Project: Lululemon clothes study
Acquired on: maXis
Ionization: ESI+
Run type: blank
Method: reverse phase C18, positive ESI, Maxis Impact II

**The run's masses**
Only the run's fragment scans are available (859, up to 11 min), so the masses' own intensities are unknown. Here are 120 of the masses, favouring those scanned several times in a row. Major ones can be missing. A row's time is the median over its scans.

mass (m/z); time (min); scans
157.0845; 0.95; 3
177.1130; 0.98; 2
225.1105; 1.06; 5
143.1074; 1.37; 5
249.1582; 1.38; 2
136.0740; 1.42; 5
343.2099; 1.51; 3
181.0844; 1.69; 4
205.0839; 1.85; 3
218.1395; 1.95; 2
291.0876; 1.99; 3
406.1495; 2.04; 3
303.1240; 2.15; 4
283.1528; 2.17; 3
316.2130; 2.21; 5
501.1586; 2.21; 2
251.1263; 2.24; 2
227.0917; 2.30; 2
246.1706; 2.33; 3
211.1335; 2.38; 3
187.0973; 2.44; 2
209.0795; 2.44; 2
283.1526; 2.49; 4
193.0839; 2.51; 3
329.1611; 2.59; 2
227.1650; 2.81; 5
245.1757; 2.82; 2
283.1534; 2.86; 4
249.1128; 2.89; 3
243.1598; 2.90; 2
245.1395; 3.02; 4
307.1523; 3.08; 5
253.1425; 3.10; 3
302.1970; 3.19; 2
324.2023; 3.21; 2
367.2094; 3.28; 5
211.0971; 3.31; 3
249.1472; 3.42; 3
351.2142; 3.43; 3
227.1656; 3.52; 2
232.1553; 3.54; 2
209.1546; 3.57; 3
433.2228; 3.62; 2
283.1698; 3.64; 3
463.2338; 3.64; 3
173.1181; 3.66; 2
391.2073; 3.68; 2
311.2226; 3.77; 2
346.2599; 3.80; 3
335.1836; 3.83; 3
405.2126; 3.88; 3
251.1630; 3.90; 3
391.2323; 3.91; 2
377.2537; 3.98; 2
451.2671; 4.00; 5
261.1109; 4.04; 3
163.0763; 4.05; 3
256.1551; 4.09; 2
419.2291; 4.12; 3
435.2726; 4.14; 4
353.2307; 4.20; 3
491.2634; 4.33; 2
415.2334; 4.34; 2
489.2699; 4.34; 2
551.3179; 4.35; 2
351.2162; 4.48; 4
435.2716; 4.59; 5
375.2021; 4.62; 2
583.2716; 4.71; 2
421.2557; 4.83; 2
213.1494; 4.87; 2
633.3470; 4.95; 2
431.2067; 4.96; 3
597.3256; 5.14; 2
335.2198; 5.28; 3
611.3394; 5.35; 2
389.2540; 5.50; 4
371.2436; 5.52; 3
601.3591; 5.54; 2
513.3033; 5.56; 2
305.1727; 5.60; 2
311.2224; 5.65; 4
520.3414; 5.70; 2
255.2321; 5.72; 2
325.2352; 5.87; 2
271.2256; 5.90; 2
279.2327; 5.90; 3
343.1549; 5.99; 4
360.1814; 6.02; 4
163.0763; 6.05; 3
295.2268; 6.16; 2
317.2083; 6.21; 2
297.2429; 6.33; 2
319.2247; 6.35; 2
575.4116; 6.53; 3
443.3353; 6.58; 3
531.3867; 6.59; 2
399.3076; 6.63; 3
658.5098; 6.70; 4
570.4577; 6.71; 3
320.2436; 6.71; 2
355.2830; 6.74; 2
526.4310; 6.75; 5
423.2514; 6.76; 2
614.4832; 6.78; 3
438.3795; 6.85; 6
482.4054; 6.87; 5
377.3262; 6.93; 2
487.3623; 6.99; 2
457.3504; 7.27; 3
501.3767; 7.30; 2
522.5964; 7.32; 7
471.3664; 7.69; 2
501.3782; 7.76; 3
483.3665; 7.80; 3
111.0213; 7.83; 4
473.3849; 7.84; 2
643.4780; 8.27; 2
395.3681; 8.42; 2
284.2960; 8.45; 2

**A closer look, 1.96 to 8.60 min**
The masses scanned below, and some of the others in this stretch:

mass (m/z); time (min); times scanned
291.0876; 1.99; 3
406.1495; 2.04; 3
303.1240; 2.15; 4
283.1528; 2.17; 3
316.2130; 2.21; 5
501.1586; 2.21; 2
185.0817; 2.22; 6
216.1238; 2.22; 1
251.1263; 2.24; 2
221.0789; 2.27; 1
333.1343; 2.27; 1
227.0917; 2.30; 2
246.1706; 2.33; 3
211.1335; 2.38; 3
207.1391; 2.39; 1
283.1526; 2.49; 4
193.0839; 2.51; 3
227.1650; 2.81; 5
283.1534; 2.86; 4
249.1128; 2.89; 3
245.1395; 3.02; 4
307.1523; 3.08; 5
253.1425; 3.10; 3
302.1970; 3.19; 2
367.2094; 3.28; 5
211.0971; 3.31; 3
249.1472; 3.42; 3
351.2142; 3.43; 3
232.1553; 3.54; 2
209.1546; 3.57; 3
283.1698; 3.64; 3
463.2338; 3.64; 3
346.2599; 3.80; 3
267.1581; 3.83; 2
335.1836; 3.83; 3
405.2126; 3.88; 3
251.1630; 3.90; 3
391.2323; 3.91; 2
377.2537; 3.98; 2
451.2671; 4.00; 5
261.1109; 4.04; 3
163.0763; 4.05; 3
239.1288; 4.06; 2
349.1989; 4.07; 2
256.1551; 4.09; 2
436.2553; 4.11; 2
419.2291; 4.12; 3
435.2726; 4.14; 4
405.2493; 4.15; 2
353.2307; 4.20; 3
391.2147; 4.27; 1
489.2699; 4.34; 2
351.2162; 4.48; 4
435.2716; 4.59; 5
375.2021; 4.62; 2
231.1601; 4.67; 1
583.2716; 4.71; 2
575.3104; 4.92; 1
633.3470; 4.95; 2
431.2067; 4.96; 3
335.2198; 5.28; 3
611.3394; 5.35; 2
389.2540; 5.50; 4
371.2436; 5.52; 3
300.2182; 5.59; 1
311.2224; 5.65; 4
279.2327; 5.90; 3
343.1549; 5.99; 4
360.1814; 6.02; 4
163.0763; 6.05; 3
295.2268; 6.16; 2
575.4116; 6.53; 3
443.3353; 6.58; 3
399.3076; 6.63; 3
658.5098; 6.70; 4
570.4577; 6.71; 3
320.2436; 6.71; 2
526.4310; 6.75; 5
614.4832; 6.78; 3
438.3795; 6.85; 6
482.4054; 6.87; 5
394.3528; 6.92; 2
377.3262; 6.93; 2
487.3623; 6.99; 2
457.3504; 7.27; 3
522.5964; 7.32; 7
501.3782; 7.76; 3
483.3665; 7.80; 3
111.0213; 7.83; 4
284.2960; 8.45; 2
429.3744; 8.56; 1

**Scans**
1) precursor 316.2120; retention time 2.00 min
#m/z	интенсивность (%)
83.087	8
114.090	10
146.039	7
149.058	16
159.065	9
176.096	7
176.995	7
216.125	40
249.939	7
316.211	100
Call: Tentative composition C16H30NO5+.

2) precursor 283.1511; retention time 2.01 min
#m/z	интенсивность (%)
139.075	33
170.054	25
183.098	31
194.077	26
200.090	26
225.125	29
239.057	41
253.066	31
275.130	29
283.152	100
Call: Tentative composition C15H23O5+. This scan alone may not settle the call. Much of the strong signal is not assigned to this ion.

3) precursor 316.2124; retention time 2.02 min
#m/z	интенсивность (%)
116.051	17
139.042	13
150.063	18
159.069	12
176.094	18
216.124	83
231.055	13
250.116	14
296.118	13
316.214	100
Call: Tentative composition C16H30NO5+.

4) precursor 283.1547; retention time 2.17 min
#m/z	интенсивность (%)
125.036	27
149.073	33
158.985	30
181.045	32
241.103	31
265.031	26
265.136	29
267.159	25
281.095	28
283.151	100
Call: Tentative composition C15H23O5+. This scan alone may not settle the call. Much of the strong signal is not assigned to this ion.

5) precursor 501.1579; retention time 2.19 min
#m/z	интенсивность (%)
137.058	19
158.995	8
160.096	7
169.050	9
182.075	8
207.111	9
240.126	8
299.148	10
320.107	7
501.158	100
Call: [M+Na]+ of C20H30O13; probably Kelampayoside A, COc1cc(OC2OC(COC3OCC(O)(CO)C3O)C(O)C(O)C2O)cc(OC)c1OC or a near isomer. This ion alone may not settle the call.
Peak formulas, by exact mass: 169.050 C8H9O4+ | 501.158 C20H30NaO13+ (precursor)

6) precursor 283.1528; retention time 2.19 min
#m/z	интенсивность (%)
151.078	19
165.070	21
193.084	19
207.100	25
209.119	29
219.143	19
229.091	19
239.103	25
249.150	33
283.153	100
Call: Tentative composition C15H23O5+. This scan alone may not settle the call. Much of the strong signal is not assigned to this ion.

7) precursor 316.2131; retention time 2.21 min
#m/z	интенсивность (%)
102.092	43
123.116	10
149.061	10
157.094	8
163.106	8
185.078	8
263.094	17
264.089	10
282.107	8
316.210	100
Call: Tentative composition C16H30NO5+. This scan alone may not settle the call.

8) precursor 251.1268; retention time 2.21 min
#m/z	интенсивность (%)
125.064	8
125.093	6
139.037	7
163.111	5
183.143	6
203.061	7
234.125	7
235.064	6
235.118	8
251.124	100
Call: Tentative composition C12H20NaO4+. This scan alone may not settle the call.

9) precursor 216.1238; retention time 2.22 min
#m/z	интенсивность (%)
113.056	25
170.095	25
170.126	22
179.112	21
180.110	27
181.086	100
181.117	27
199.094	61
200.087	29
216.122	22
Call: Ion formula C10H18NO4+; adduct and structure open. This scan alone may not settle the call.

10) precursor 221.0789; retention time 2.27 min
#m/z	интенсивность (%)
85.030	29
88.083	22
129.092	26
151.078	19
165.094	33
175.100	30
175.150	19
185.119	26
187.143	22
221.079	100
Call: Ion formula C10H14NaO4+; adduct and structure open. This ion alone may not settle the call.

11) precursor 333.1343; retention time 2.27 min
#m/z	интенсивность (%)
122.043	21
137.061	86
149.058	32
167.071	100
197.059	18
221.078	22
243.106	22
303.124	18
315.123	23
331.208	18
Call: Tentative composition C18H21O6+.
Peak formulas, by exact mass: 137.061 C8H9O2+ | 149.058 C9H9O2+ | 167.071 C9H11O3+ | 197.059 C13H9O2+ | 303.124 C17H19O5+ (CH2O lost) | 315.123 C18H19O5+ (H2O lost)

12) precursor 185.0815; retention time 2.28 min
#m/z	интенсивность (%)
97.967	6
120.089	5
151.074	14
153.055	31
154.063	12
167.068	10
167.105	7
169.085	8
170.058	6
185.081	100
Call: Tentative composition C9H13O4+. May be an in-source fragment.

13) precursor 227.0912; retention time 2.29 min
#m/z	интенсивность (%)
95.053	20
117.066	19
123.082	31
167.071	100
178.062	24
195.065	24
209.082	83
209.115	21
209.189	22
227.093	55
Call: Tentative composition C11H15O5+. May be an in-source fragment.
Peak formulas, by exact mass: 123.082 C8H11O+ | 167.071 C9H11O3+ (C2H4O2 lost) | 195.065 C10H11O4+ (CH4O lost) | 209.082 C11H13O4+ (H2O lost) | 227.093 C11H15O5+ (precursor)

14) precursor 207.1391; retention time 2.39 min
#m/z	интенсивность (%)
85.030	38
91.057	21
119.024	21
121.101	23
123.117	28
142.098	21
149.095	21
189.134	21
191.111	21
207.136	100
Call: Tentative composition C13H19O2+. This scan alone may not settle the call.

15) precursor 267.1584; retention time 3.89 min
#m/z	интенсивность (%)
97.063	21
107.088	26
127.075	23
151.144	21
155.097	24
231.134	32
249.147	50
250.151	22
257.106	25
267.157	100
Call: Tentative composition C15H23O4+. Much of the strong signal is not assigned to this ion.

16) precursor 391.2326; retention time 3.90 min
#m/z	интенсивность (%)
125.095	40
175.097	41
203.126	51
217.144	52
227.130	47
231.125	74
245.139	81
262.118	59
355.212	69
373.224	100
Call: Tentative composition C19H35O8+.
Peak formulas, by exact mass: 125.095 C8H13O+ | 175.097 C8H15O4+ | 203.126 C10H19O4+ | 217.144 C11H21O4+ | 227.130 C12H19O4+ | 231.125 C11H19O5+ | 245.139 C12H21O5+ | 355.212 C19H31O6+ (2 H2O lost) | 373.224 C19H33O7+ (H2O lost)

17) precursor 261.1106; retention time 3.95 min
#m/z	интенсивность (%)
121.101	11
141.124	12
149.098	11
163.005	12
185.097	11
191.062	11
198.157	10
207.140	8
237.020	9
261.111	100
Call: Tentative composition C13H18NaO4+. This ion alone may not settle the call.

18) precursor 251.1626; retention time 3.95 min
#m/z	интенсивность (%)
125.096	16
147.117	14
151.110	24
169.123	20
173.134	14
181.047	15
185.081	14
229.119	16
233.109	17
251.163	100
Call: Ion formula C15H23O3+; adduct and structure open. This scan alone may not settle the call.

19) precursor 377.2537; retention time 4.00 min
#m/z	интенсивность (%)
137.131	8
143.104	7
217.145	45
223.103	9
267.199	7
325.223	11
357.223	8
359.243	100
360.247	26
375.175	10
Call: Tentative composition C19H37O7+.
Peak formulas, by exact mass: 137.131 C10H17+ | 217.145 C11H21O4+ | 267.199 C16H27O3+ | 325.223 C15H33O7+ (C4H4 lost) | 359.243 C19H35O6+ (H2O lost)

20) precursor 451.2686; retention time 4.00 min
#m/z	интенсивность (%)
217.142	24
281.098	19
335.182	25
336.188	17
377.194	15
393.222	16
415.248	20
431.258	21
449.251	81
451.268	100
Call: Precursor loses 2 H2O to 415.248.

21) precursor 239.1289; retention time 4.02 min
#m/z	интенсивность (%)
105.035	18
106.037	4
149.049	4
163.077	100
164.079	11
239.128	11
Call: Likely formula C13H18O4 ([M+H]+, ion C13H19O4+). Class: Benzene and substituted derivatives. This scan alone may not settle the call.
Peak formulas, by exact mass: 105.035 C7H5O+ | 163.077 C10H11O2+ (C3H8O2 lost) | 239.128 C13H19O4+ (precursor)
Candidates for C13H18O4 [M+H]+, with the chance of each: 1-(2-hydroxypropoxy)propan-2-yl benzoate, CC(O)COCC(C)OC(=O)c1ccccc1 (17%) | 1-(1-hydroxypropan-2-yloxy)propan-2-yl benzoate, CC(CO)OCC(C)OC(=O)c1ccccc1 (8%) | 2-(2-hydroxypropoxy)propyl benzoate, CC(O)COC(C)COC(=O)c1ccccc1 (8%) | 3-(3-hydroxypropoxy)propyl benzoate, O=C(OCCCOCCCO)c1ccccc1 (5%) | 2-(1-hydroxypropan-2-yloxy)propyl benzoate, CC(CO)OC(C)COC(=O)c1ccccc1 (4%) | none of these (58%)

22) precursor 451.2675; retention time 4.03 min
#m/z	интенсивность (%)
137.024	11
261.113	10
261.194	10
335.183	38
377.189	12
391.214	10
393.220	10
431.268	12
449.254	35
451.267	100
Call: Unknown.

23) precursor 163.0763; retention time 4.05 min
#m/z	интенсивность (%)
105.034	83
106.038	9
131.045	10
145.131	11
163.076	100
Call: Ion formula C10H11O2+; adduct and structure open. This scan alone may not settle the call.
Peak formulas, by exact mass: 105.034 C7H5O+ (C3H6O lost) | 163.076 C10H11O2+ (precursor)
Candidates for C10H10O2 [M+H]+, with the chance of each: 3-methoxy-1-phenylprop-2-en-1-one, COC=CC(=O)c1ccccc1 (11%) | Benzoylacetone, CC(=O)CC(=O)c1ccccc1 (4%) | none of these (85%)

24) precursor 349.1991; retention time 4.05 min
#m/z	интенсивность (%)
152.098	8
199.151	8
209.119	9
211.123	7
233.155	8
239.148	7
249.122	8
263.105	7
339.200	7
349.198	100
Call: Tentative composition C20H29O5+. This scan alone may not settle the call.

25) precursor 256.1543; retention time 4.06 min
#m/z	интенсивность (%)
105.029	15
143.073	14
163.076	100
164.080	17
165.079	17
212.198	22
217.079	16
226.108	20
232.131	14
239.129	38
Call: Comes out with scan 21, and the two masses fit one molecule, C13H18O4, as [M+H]+ there and [M+NH4]+ here. That would make the ion C13H22NO4+.
Peak formulas, by exact mass: 163.076 C10H11O2+ | 226.108 C11H16NO4+ (C2H6 lost) | 239.129 C13H19O4+ (NH3 lost)

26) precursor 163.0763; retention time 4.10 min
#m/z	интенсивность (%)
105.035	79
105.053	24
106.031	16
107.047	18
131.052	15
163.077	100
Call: Likely formula C10H10O2 ([M+H]+, ion C10H11O2+). This scan alone may not settle the call.
Peak formulas, by exact mass: 105.035 C7H5O+ (C3H6O lost) | 163.077 C10H11O2+ (precursor)
Candidates for C10H10O2 [M+H]+, with the chance of each: Allyl benzoate, C=CCOC(=O)c1ccccc1 (31%) | 2,5-dimethoxybicyclo[4.2.0]octa-1,3,5,7-tetraene, COc1ccc(OC)c2c1C=C2 (7%) | 2-(4-hydroxyphenyl)cyclopropane-1-carbaldehyde, O=CC1CC1c1ccc(O)cc1 (4%) | none of these (58%)

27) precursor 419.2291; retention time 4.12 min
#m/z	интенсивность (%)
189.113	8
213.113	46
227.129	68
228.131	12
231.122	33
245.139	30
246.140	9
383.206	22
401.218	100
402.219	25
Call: Tentative composition C20H35O9+.
Peak formulas, by exact mass: 189.113 C9H17O4+ | 213.113 C11H17O4+ | 227.129 C12H19O4+ | 231.122 C11H19O5+ | 245.139 C12H21O5+ | 383.206 C20H31O7+ (2 H2O lost) | 401.218 C20H33O8+ (H2O lost)

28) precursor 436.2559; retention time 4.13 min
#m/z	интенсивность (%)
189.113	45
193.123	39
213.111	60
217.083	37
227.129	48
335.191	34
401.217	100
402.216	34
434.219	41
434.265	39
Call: Tentative composition C20H38NO9+. This scan alone may not settle the call.
Peak formulas, by exact mass: 189.113 C9H17O4+ | 193.123 C12H17O2+ | 213.111 C11H17O4+ | 227.129 C12H19O4+ | 401.217 C20H33O8+ (H2O + NH3 lost) | 402.216 C19H32NO8+

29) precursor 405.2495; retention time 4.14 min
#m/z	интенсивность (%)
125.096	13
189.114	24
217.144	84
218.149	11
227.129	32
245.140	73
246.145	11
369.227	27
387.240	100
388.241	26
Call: Tentative composition C20H37O8+.
Peak formulas, by exact mass: 125.096 C8H13O+ | 189.114 C9H17O4+ | 217.144 C11H21O4+ | 227.129 C12H19O4+ | 245.140 C12H21O5+ | 369.227 C20H33O6+ (2 H2O lost) | 387.240 C20H35O7+ (H2O lost)

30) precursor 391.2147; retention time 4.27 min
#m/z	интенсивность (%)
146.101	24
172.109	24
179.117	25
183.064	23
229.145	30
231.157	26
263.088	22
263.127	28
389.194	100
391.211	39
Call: Not annotated.

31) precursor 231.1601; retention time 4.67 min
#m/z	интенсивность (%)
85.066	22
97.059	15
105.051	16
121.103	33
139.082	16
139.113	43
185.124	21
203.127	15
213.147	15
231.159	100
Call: [M+H]+ of C12H22O4; best candidate, uncertain: 10-ethoxy-10-oxodecanoic acid, CCOC(=O)CCCCCCCCC(=O)O. Class: Fatty Acyls. This scan alone may not settle the call.
Peak formulas, by exact mass: 85.066 C5H9O+ | 121.103 C9H13+ | 139.113 C9H15O+ (C3H8O3 lost) | 203.127 C10H19O4+ (C2H4 lost) | 213.147 C12H21O3+ (H2O lost) | 231.159 C12H23O4+ (precursor)
Candidates for C12H22O4 [M+H]+, with the chance of each: 10-ethoxy-10-oxodecanoic acid, CCOC(=O)CCCCCCCCC(=O)O (57%) | Dodecanedioic acid, O=C(O)CCCCCCCCCCC(=O)O (3%) | none of these (40%)

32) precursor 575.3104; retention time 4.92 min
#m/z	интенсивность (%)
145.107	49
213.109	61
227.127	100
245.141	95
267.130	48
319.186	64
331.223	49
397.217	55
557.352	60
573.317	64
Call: Tentative composition C28H47O12+. This scan alone may not settle the call. Much of the strong signal is not assigned to this ion.

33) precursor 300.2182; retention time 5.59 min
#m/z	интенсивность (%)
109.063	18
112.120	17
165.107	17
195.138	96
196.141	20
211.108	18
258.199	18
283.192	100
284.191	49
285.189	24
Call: Tentative composition C16H30NO4+. This scan alone may not settle the call. Much of the strong signal is not assigned to this ion.

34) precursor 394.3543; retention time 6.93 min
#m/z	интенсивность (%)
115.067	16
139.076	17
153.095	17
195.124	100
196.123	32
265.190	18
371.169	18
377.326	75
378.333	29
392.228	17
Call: Tentative composition C21H48NO5+. This scan alone may not settle the call.

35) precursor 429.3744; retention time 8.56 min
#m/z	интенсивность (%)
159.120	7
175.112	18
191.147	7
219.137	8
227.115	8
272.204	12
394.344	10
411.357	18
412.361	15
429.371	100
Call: Tentative composition C29H49O2+. This scan alone may not settle the call.

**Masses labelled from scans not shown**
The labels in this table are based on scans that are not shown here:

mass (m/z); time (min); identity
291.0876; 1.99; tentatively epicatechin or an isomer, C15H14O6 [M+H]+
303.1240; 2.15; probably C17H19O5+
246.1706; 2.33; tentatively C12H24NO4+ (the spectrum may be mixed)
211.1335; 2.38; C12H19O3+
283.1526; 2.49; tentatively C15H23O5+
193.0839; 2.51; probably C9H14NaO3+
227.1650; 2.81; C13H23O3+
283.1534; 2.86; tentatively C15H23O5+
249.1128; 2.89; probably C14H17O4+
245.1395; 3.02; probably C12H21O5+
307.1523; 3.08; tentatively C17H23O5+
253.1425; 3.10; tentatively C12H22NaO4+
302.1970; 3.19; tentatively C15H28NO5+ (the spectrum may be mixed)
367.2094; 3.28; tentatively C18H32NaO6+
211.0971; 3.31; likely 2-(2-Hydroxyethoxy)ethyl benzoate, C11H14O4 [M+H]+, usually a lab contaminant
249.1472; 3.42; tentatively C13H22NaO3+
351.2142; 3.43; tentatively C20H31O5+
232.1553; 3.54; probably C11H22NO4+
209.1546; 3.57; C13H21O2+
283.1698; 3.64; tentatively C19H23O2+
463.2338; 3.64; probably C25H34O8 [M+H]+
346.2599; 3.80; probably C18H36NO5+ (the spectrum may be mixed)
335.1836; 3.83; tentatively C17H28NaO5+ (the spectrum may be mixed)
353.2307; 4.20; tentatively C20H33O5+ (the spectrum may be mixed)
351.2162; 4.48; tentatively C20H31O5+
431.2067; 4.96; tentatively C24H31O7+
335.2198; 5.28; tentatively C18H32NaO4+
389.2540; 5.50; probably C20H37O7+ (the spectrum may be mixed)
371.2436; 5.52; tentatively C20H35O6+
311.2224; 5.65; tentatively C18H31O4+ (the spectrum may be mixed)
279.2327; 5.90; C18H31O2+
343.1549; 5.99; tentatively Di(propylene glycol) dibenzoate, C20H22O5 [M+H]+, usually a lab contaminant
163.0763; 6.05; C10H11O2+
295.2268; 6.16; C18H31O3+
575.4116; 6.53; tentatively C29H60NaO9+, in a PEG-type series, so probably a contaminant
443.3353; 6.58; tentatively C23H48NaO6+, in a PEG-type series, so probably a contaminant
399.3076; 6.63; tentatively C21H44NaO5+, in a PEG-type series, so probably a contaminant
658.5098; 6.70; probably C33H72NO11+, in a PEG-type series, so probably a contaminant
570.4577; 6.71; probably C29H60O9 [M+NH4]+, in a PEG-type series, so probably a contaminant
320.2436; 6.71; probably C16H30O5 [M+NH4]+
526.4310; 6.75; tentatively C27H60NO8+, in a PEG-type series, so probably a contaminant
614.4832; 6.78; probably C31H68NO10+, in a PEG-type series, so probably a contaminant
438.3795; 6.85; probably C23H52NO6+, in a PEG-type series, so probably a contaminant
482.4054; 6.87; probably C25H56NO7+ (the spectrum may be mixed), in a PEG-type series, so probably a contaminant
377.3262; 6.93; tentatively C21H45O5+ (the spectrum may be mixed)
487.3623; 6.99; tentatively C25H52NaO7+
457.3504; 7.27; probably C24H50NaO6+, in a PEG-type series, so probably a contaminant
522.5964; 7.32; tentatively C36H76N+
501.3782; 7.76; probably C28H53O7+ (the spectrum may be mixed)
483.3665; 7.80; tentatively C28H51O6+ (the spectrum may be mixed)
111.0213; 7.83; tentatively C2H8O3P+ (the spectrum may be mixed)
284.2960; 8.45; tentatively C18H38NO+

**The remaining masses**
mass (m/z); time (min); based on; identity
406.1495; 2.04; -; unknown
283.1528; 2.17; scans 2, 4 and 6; tentatively C15H23O5+ (the spectrum may be mixed)
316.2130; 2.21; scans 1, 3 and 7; tentatively C16H30NO5+
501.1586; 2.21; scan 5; likely Kelampayoside A or an isomer, C20H30O13 [M+Na]+
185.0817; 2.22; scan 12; tentatively C9H13O4+
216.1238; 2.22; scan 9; probably C10H18NO4+
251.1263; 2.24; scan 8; tentatively C12H20NaO4+
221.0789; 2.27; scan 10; probably C10H14NaO4+
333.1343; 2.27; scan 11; tentatively C18H21O6+
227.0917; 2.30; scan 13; tentatively C11H15O5+
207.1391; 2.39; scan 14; tentatively C13H19O2+
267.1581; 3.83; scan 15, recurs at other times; tentatively C15H23O4+ (the spectrum may be mixed) (perhaps background, or a peak's tail)
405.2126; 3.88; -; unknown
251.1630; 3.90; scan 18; probably C15H23O3+
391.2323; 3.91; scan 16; tentatively C19H35O8+
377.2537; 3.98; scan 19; tentatively C19H37O7+
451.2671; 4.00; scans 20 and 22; unknown
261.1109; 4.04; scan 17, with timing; probably [M+Na]+ of the molecule that gives 239.1288 (C13H18O4)
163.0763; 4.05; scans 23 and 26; probably C10H10O2 [M+H]+
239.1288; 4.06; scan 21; probably C13H18O4 [M+H]+
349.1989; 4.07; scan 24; tentatively C20H29O5+
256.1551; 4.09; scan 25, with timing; probably [M+NH4]+ of the molecule that gives 239.1288 (C13H18O4)
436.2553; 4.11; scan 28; tentatively C20H38NO9+
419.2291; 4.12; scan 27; tentatively C20H35O9+
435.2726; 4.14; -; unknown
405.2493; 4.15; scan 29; tentatively C20H37O8+
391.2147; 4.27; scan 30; unknown
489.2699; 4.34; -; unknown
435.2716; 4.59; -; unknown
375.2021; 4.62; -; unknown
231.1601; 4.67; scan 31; tentatively 10-ethoxy-10-oxodecanoic acid, C12H22O4 [M+H]+
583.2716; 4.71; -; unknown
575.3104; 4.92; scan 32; tentatively C28H47O12+ (the spectrum may be mixed)
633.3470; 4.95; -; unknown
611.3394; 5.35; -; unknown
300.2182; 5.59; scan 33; tentatively C16H30NO4+ (the spectrum may be mixed)
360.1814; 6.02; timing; probably [M+NH4]+ of the molecule that gives 343.1549 (tentatively Di(propylene glycol) dibenzoate), usually a lab contaminant
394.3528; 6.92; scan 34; tentatively C21H48NO5+, in a PEG-type series, so probably a contaminant
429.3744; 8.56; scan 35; tentatively C29H49O2+

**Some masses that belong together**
- At 4.06 min, 3 masses probably come from one molecule, C13H18O4: 239.1288 [M+H]+, 261.1109 [M+Na]+ and 256.1551 [M+NH4]+.
- At 5.99 min, 2 masses probably come from one molecule, tentatively Di(propylene glycol) dibenzoate (C20H22O5), usually a lab contaminant: 343.1549 [M+H]+ and 360.1814 [M+NH4]+.